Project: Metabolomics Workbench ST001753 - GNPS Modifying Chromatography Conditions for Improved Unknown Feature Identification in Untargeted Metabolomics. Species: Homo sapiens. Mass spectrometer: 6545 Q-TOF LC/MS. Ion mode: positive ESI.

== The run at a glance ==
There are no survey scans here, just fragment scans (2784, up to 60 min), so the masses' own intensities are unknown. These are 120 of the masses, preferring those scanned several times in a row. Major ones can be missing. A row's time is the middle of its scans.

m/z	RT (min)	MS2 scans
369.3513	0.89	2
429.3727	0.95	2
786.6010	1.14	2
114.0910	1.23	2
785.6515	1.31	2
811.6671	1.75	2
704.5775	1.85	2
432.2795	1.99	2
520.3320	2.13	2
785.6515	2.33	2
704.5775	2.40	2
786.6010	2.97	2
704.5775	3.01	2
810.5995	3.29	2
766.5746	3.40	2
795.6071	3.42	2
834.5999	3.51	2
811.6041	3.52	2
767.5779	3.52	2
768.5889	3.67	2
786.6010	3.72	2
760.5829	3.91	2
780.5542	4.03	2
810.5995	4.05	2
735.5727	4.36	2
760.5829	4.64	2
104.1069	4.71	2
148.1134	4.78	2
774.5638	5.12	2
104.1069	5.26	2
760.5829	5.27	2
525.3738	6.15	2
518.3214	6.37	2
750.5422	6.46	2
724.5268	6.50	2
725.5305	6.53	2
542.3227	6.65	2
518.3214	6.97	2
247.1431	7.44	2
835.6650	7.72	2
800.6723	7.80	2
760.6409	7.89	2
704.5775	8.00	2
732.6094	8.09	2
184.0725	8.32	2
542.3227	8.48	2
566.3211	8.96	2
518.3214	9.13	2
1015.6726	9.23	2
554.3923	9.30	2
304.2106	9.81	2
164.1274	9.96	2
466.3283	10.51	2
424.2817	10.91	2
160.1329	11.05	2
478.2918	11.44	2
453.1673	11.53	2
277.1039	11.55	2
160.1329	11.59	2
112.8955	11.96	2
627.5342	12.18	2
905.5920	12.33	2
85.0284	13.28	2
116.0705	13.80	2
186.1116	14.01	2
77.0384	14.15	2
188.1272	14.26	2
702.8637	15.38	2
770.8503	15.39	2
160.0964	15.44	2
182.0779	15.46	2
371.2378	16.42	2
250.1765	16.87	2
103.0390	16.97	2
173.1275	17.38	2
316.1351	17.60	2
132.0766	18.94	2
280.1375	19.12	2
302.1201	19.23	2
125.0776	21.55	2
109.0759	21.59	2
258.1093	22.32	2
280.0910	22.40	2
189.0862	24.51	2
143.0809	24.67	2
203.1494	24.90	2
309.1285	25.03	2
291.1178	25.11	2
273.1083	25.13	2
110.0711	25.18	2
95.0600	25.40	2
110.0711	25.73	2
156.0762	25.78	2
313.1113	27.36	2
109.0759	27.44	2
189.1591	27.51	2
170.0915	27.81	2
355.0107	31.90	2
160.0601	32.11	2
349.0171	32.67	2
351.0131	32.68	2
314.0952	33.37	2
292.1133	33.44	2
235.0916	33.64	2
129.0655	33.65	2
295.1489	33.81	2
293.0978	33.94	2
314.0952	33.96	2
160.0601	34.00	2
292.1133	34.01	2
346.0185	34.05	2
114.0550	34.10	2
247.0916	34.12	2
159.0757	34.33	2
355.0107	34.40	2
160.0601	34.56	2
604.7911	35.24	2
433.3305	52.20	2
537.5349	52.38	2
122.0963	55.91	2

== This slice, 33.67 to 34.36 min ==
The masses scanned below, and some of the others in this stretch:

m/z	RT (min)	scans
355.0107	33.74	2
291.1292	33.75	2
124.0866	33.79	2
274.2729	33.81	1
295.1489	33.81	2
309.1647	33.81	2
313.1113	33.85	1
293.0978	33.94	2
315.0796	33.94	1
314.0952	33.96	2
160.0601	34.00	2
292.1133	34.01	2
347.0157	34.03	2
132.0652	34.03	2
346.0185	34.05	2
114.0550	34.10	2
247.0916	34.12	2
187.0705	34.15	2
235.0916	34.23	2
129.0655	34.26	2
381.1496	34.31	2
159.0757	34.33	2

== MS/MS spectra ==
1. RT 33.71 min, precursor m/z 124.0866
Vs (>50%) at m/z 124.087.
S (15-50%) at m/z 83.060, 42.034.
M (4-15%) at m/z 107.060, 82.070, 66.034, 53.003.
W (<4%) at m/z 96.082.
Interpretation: The ion is C6H10N3+. Estimated probability 1.00.

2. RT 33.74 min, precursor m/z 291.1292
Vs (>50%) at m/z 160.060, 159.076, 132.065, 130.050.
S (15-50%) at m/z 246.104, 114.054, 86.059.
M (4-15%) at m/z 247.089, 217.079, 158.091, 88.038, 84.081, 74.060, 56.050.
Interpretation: [M+H]+ of C10H18N4O6; a weak lead is NC(=O)CN(CCN(CC(=O)O)CC(=O)O)CC(N)=O or something close to it. Estimated probability 0.51. Class: Carboxylic acids and derivatives.
Chance of each structure for C10H18N4O6 [M+H]+:
NC(=O)CN(CCN(CC(=O)O)CC(=O)O)CC(N)=O 0.32
NC(=O)CN(CCN(CC(N)=O)CC(=O)O)CC(=O)O 0.15
NC(=O)CN(CCN(CNC=O)CC(=O)O)COC=O 0.04
something else 0.49

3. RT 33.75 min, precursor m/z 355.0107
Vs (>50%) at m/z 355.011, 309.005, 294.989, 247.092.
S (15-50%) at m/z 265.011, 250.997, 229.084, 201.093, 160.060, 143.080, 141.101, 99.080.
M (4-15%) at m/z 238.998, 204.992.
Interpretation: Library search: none. No formula scored well. Neutral losses: CH2O2 to 309.005, C2H4O2 to 294.989.

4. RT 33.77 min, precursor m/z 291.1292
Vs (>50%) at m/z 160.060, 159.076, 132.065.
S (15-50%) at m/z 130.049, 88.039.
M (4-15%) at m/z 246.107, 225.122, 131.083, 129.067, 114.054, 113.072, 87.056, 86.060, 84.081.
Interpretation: Assigned product ions: 160.060 C6H10NO4+, 159.076 C6H11N2O3+, 132.065 C5H10NO3+. [M+H]+ of C10H18N4O6; a weak lead is NC(=O)CN(CCN(CC(=O)O)CC(=O)O)CC(N)=O or something close to it. Estimated probability 0.50. Class: Carboxylic acids and derivatives.
Chance of each structure for C10H18N4O6 [M+H]+:
NC(=O)CN(CCN(CC(=O)O)CC(=O)O)CC(N)=O 0.32
NC(=O)CN(CCN(CC(N)=O)CC(=O)O)CC(=O)O 0.15
NC(=O)CN(CCN(CNC=O)CC(=O)O)COC=O 0.04
something else 0.49

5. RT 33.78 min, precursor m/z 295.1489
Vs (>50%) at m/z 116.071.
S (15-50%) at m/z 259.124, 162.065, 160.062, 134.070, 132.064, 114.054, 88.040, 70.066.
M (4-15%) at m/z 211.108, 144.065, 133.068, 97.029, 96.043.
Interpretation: C11H23N2O7+; most likely C11H22N2O7 as [M+H]+. No structure assigned. Estimated probability 0.97. Class: Carboxylic acids and derivatives.

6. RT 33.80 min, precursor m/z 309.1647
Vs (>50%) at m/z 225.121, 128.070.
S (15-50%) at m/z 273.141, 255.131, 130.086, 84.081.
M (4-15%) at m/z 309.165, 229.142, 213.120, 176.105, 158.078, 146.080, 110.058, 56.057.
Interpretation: Assigned product ions: 130.086 C6H12NO2+, 128.070 C6H10NO2+. Formula C12H24N2O7, ion [M+H]+. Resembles fructosyl-lysine (C(O)(C(=O)CNCCCCC(N)C(=O)O)C(O)C(O)CO) but not peak for peak; possibly an isomer. (Carboxylic acids and derivatives)

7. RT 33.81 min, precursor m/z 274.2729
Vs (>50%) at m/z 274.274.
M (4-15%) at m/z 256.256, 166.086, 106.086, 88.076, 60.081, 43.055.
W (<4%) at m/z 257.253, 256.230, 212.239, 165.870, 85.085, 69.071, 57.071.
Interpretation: The ion is C16H36NO2+. Estimated probability 0.99.

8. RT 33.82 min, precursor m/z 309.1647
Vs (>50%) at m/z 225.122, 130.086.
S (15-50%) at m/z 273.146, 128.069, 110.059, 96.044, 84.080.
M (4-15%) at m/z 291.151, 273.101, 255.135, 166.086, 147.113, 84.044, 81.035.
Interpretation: [M+H]+ of C12H24N2O7, probably fructosyl-lysine, NC(CCCCNCC(=O)C(O)C(O)C(O)CO)C(=O)O. Estimated probability 0.77. Class: Carboxylic acids and derivatives.
Chance of each structure for C12H24N2O7 [M+H]+:
fructosyl-lysine, NC(CCCCNCC(=O)C(O)C(O)C(O)CO)C(=O)O 0.77
something else 0.23

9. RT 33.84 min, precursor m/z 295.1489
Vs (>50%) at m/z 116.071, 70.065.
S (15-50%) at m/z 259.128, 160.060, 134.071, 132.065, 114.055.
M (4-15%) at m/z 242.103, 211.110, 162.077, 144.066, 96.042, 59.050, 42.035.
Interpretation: Fragments: 259.128 C11H19N2O5+, 116.071 C5H10NO2+, 114.055 C5H8NO2+, 70.065 C4H8N+. C11H23N2O7+; most likely C11H22N2O7 as [M+H]+. No structure assigned. Estimated probability 0.94. Class: Carboxylic acids and derivatives.

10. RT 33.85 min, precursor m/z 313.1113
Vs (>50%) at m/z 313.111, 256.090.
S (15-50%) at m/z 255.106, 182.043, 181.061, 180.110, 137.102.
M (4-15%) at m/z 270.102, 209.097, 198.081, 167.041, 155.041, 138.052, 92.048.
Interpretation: Tentative composition C10H18N4NaO6+. Estimated probability 0.55.
Chance of each structure for C10H18N4O6 [M+Na]+:
NC(=O)CN(CCN(CC(N)=O)CC(=O)O)CC(=O)O 0.22
Thr-Asn-Gly, CC(O)C(N)C(=O)NC(CC(N)=O)C(=O)NCC(=O)O 0.05
something else 0.73

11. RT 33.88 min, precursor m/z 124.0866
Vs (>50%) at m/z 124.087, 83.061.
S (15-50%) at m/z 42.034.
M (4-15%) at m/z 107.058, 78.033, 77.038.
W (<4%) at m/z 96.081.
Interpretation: Fragments: 83.061 C4H7N2+, 78.033 C5H4N+, 42.034 C2H4N+. The ion is C6H10N3+. Estimated probability 1.00.

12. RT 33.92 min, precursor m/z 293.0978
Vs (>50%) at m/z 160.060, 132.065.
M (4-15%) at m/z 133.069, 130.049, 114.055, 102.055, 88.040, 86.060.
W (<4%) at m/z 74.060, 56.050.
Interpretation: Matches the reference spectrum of EDTA. Formula C10H16N2O8, ion [M+H]+, structure OC(=O)CN(CCN(CC(=O)O)CC(=O)O)CC(=O)O. Belongs to Organic acids and derivatives / Carboxylic acids and derivatives.

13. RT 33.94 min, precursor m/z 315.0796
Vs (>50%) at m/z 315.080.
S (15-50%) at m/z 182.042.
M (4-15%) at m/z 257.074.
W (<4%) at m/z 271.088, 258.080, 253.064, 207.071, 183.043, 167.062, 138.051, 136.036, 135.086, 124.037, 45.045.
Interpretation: Assigned product ions: 271.088 C9H16N2NaO6+, 257.074 C8H14N2NaO6+, 182.042 C6H9NNaO4+, 136.036 C5H7NNaO2+, 124.037 C4H7NNaO2+. EDTA, O=C(O)CN(CCN(CC(=O)O)CC(=O)O)CC(=O)O or a close isomer (C10H16N2O8, [M+Na]+). Estimated probability 0.93. Class: Carboxylic acids and derivatives.
Chance of each structure for C10H16N2O8 [M+Na]+:
EDTA, O=C(O)CN(CCN(CC(=O)O)CC(=O)O)CC(=O)O 0.44
something else 0.56

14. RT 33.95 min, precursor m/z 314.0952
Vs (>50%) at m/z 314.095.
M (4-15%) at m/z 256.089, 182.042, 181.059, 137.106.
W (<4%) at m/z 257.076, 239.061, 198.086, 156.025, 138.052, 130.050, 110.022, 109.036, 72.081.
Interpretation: Fragment formulas: 256.089 C8H15N3NaO5+, 182.042 C6H9NNaO4+. [M+Na]+ of C10H17N3O7, probably NC(=O)CN(CCN(CC(=O)O)CC(=O)O)CC(=O)O. Estimated probability 0.74. Class: Carboxylic acids and derivatives.
Chance of each structure for C10H17N3O7 [M+Na]+:
NC(=O)CN(CCN(CC(=O)O)CC(=O)O)CC(=O)O 0.74
something else 0.26

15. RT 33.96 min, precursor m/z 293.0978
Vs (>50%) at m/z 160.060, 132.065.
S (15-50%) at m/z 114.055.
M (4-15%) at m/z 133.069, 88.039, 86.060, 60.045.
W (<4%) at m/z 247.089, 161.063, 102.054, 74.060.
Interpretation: Assigned ions: 160.060 C6H10NO4+, 132.065 C5H10NO3+, 114.055 C5H8NO2+. [M+H]+, C10H16N2O8, O=C(O)CN(CCN(CC(=O)O)CC(=O)O)CC(=O)O, EDTA [level 2]. Compound class: Organic acids and derivatives / Carboxylic acids and derivatives.

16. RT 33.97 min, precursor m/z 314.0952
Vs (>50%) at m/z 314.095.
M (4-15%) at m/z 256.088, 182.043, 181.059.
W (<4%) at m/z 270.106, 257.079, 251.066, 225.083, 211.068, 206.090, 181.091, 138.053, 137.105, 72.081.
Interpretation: Assigned product ions: 182.043 C6H9NNaO4+, 181.059 C8H9N2O3+. C10H17N3NaO7+; most likely C10H17N3O7 as [M+Na]+. No structure assigned. Estimated probability 0.83.
Chance of each structure for C10H17N3O7 [M+Na]+:
NC(=O)CN(CCN(CC(=O)O)CC(=O)O)CC(=O)O 0.37
O=C(O)CNC(=O)CNCCN(CC(=O)O)CC(=O)O (in silico) 0.04
O=C(O)CNCCN(CC(=O)O)CC(=O)NCC(=O)O (in silico) 0.03
something else 0.56

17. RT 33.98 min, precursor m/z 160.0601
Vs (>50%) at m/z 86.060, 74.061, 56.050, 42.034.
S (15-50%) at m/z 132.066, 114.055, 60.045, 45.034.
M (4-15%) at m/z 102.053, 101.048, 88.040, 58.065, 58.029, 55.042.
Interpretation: Assigned ions: 86.060 C4H8NO+, 56.050 C3H6N+. The ion is C6H10NO4+. Estimated probability 0.99. Class: Carboxylic acids and derivatives.

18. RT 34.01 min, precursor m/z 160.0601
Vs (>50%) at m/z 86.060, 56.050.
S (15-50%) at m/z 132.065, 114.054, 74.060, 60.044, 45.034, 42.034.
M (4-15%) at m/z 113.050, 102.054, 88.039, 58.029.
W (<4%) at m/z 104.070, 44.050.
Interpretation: Fragment formulas: 132.065 C5H10NO3+, 86.060 C4H8NO+, 74.060 C3H8NO+, 60.044 C2H6NO+, 56.050 C3H6N+, 42.034 C2H4N+. The ion is C6H10NO4+. Estimated probability 0.99. Class: Carboxylic acids and derivatives.

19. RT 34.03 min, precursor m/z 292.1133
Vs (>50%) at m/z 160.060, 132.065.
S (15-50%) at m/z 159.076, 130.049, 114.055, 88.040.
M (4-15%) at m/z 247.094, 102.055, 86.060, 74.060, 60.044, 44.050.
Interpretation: Elutes with scan 14, and together they fit one molecule, C10H17N3O7, as [M+Na]+ there and [M+H]+ here. [M+H]+ of C10H17N3O7; best candidate, uncertain: NC(=O)CN(CCN(CC(=O)O)CC(=O)O)CC(=O)O. Estimated probability 0.51. Class: Carboxylic acids and derivatives.
Chance of each structure for C10H17N3O7 [M+H]+:
NC(=O)CN(CCN(CC(=O)O)CC(=O)O)CC(=O)O 0.51
something else 0.49

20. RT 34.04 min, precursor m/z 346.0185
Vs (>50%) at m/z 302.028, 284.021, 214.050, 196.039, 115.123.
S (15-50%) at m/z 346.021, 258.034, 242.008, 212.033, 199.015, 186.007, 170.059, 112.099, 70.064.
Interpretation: Likely metal adduct ion. Estimated probability 0.54.

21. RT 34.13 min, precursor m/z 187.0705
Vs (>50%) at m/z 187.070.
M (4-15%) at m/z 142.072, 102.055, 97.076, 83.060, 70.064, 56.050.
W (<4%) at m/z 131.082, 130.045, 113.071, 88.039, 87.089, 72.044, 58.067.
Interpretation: The ion is C7H11N2O4+. Estimated probability 0.99. Class: Carboxylic acids and derivatives.

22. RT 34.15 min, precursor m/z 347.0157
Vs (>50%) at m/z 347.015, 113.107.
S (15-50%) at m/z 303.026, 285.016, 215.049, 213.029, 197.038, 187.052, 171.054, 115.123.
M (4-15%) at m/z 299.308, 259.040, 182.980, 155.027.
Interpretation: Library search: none. Candidate ion formulas, none certain: C9H14N2NaO7P2+, score 0.08. Neutral losses: CO2 to 303.026. Fragments with one fitting formula: 115.123 C6H15N2+, 113.107 C6H13N2+.

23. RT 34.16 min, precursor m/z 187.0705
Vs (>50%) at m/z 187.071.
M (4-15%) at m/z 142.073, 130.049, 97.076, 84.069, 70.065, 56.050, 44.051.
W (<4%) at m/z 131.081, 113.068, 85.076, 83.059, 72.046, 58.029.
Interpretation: Fragment formulas: 131.081 C5H11N2O2+, 130.049 C5H8NO3+, 97.076 C5H9N2+, 70.065 C4H8N+, 58.029 C2H4NO+, 56.050 C3H6N+. The ion is C7H11N2O4+. Estimated probability 0.99. Class: Carboxylic acids and derivatives.

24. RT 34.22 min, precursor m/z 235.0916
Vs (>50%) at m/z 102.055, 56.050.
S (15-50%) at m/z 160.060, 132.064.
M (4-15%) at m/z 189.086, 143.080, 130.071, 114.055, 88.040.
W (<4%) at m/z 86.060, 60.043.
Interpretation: [M+H]+ of C8H14N2O6; best candidate, uncertain: Ethylenediaminetriacetic acid, O=C(O)CNCCN(CC(=O)O)CC(=O)O. Estimated probability 0.50. Class: Carboxylic acids and derivatives.
Chance of each structure for C8H14N2O6 [M+H]+:
Ethylenediaminetriacetic acid, O=C(O)CNCCN(CC(=O)O)CC(=O)O 0.50
something else 0.50

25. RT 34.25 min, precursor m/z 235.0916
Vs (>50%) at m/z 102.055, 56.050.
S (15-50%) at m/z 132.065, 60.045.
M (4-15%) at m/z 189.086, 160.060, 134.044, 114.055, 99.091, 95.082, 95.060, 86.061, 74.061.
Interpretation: Level 3: related to the [M+H]+ ion of EDTA, O=C(O)CN(CCN(CC(=O)O)CC(=O)O)CC(=O)O, with -C2H2O2 (-58.0055 Da). Formula C8H14N2O6, [M+H]+. The formula is firmer than the structure.

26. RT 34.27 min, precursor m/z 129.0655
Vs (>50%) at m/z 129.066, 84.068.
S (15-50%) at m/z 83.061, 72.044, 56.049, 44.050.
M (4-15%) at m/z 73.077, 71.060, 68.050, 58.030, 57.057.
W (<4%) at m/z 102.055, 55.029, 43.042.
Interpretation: C5H9N2O2+; most likely C5H8N2O2 as [M+H]+. No structure assigned. Estimated probability 0.96. Class: Carboxylic acids and derivatives.
Chance of each structure for C5H8N2O2 [M+H]+:
2-(4,5-dihydroimidazol-1-yl)acetic acid, O=C(O)CN1C=NCC1 (in silico) 0.12
1,2,3,6-tetrahydropyrazine-5-carboxylic acid, O=C(O)C1=NCCNC1 0.05
3-methyl-4,5-dihydroimidazole-4-carboxylic acid, CN1C=NCC1C(=O)O 0.04
1-methyl-4,5-dihydroimidazole-4-carboxylic acid, CN1C=NC(C(=O)O)C1 0.04
something else 0.75

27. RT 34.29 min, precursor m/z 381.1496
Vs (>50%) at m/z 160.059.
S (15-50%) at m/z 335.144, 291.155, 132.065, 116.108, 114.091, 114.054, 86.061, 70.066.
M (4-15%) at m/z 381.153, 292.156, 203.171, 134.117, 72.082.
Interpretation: [M+H]+ of C14H24N2O10; best candidate, uncertain: EGTA, O=C(O)CN(CCOCCOCCN(CC(=O)O)CC(=O)O)CC(=O)O. Estimated probability 0.63. Class: Carboxylic acids and derivatives.
Chance of each structure for C14H24N2O10 [M+H]+:
EGTA, O=C(O)CN(CCOCCOCCN(CC(=O)O)CC(=O)O)CC(=O)O 0.63
O=COCN(CCOCCOCCN(CC(=O)O)CC(=O)O)COC=O 0.06
CCN(CC(=O)O)C(OCCOC(C(=O)O)N(CC)CC(=O)O)C(=O)O 0.04
CC(OCCN(CC(=O)O)CC(=O)O)OCCN(CC(=O)O)CC(=O)O 0.04
C=C(OO)N(CCOCCOCCN(CC(=O)O)CC(=O)O)C(=C)OO 0.03
something else 0.20

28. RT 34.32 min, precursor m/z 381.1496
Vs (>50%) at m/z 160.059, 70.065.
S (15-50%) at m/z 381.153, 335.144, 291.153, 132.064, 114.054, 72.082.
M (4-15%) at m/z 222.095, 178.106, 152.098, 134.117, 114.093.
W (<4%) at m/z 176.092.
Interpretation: [M+H]+ of C14H24N2O10; best candidate, uncertain: EGTA, O=C(O)CN(CCOCCOCCN(CC(=O)O)CC(=O)O)CC(=O)O. Estimated probability 0.53. Class: Carboxylic acids and derivatives.
Chance of each structure for C14H24N2O10 [M+H]+:
EGTA, O=C(O)CN(CCOCCOCCN(CC(=O)O)CC(=O)O)CC(=O)O 0.53
CCN(CC(=O)O)C(OCCOC(C(=O)O)N(CC)CC(=O)O)C(=O)O 0.05
CC(OCCN(CC(=O)O)CC(=O)O)OCCN(CC(=O)O)CC(=O)O 0.05
C=C(OO)N(CCOCCOCCN(CC(=O)O)CC(=O)O)C(=C)OO 0.03
O=C(O)CN(CCN(CC(=O)OCCO)CC(=O)OCCO)CC(=O)O 0.03
something else 0.31

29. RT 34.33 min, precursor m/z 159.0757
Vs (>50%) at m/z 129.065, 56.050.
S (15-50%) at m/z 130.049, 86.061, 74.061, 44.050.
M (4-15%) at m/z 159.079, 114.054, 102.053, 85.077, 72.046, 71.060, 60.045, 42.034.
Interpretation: C6H11N2O3+; most likely C6H10N2O3 as [M+H]+. No structure assigned. Estimated probability 0.86.

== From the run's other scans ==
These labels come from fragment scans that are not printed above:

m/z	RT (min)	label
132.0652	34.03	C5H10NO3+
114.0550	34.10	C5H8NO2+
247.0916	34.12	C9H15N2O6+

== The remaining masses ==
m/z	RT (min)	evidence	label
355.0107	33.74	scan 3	unlabelled
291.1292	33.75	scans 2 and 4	tentatively NC(=O)CN(CCN(CC(=O)O)CC(=O)O)CC(N)=O or an isomer, C10H18N4O6 [M+H]+
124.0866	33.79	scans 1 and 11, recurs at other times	C6H10N3+ (perhaps background, or a peak's tail)
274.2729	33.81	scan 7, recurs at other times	C16H36NO2+ (perhaps background, or a peak's tail)
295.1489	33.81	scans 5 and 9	probably C11H22N2O7 [M+H]+
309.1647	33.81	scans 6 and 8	likely fructosyl-lysine, C12H24N2O7 [M+H]+
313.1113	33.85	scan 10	tentatively C10H18N4NaO6+
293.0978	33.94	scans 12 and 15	putatively EDTA, C10H16N2O8 [M+H]+, usually a lab contaminant
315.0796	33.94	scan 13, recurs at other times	EDTA or an isomer, C10H16N2O8 [M+Na]+, usually a lab contaminant (perhaps background, or a peak's tail)
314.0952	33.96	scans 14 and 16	likely NC(=O)CN(CCN(CC(=O)O)CC(=O)O)CC(=O)O, C10H17N3O7 [M+Na]+, usually a lab contaminant
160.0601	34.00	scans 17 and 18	C6H10NO4+
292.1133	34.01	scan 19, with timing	probably [M+H]+ of the molecule that gives 314.0952 (likely NC(=O)CN(CCN(CC(=O)O)CC(=O)O)CC(=O)O), usually a lab contaminant
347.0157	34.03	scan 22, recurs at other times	unlabelled (perhaps background, or a peak's tail)
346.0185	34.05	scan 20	probably a metal adduct ion
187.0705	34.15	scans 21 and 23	C7H11N2O4+
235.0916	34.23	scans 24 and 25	tentatively Ethylenediaminetriacetic acid, C8H14N2O6 [M+H]+
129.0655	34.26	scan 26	probably C5H8N2O2 [M+H]+
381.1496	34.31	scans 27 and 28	tentatively EGTA, C14H24N2O10 [M+H]+, usually a lab contaminant
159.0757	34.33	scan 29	probably C6H10N2O3 [M+H]+

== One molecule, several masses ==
- At 33.96 min, 2 masses probably come from one molecule, likely NC(=O)CN(CCN(CC(=O)O)CC(=O)O)CC(=O)O (C10H17N3O7), usually a lab contaminant: 314.0952 [M+Na]+ and 292.1133 [M+H]+.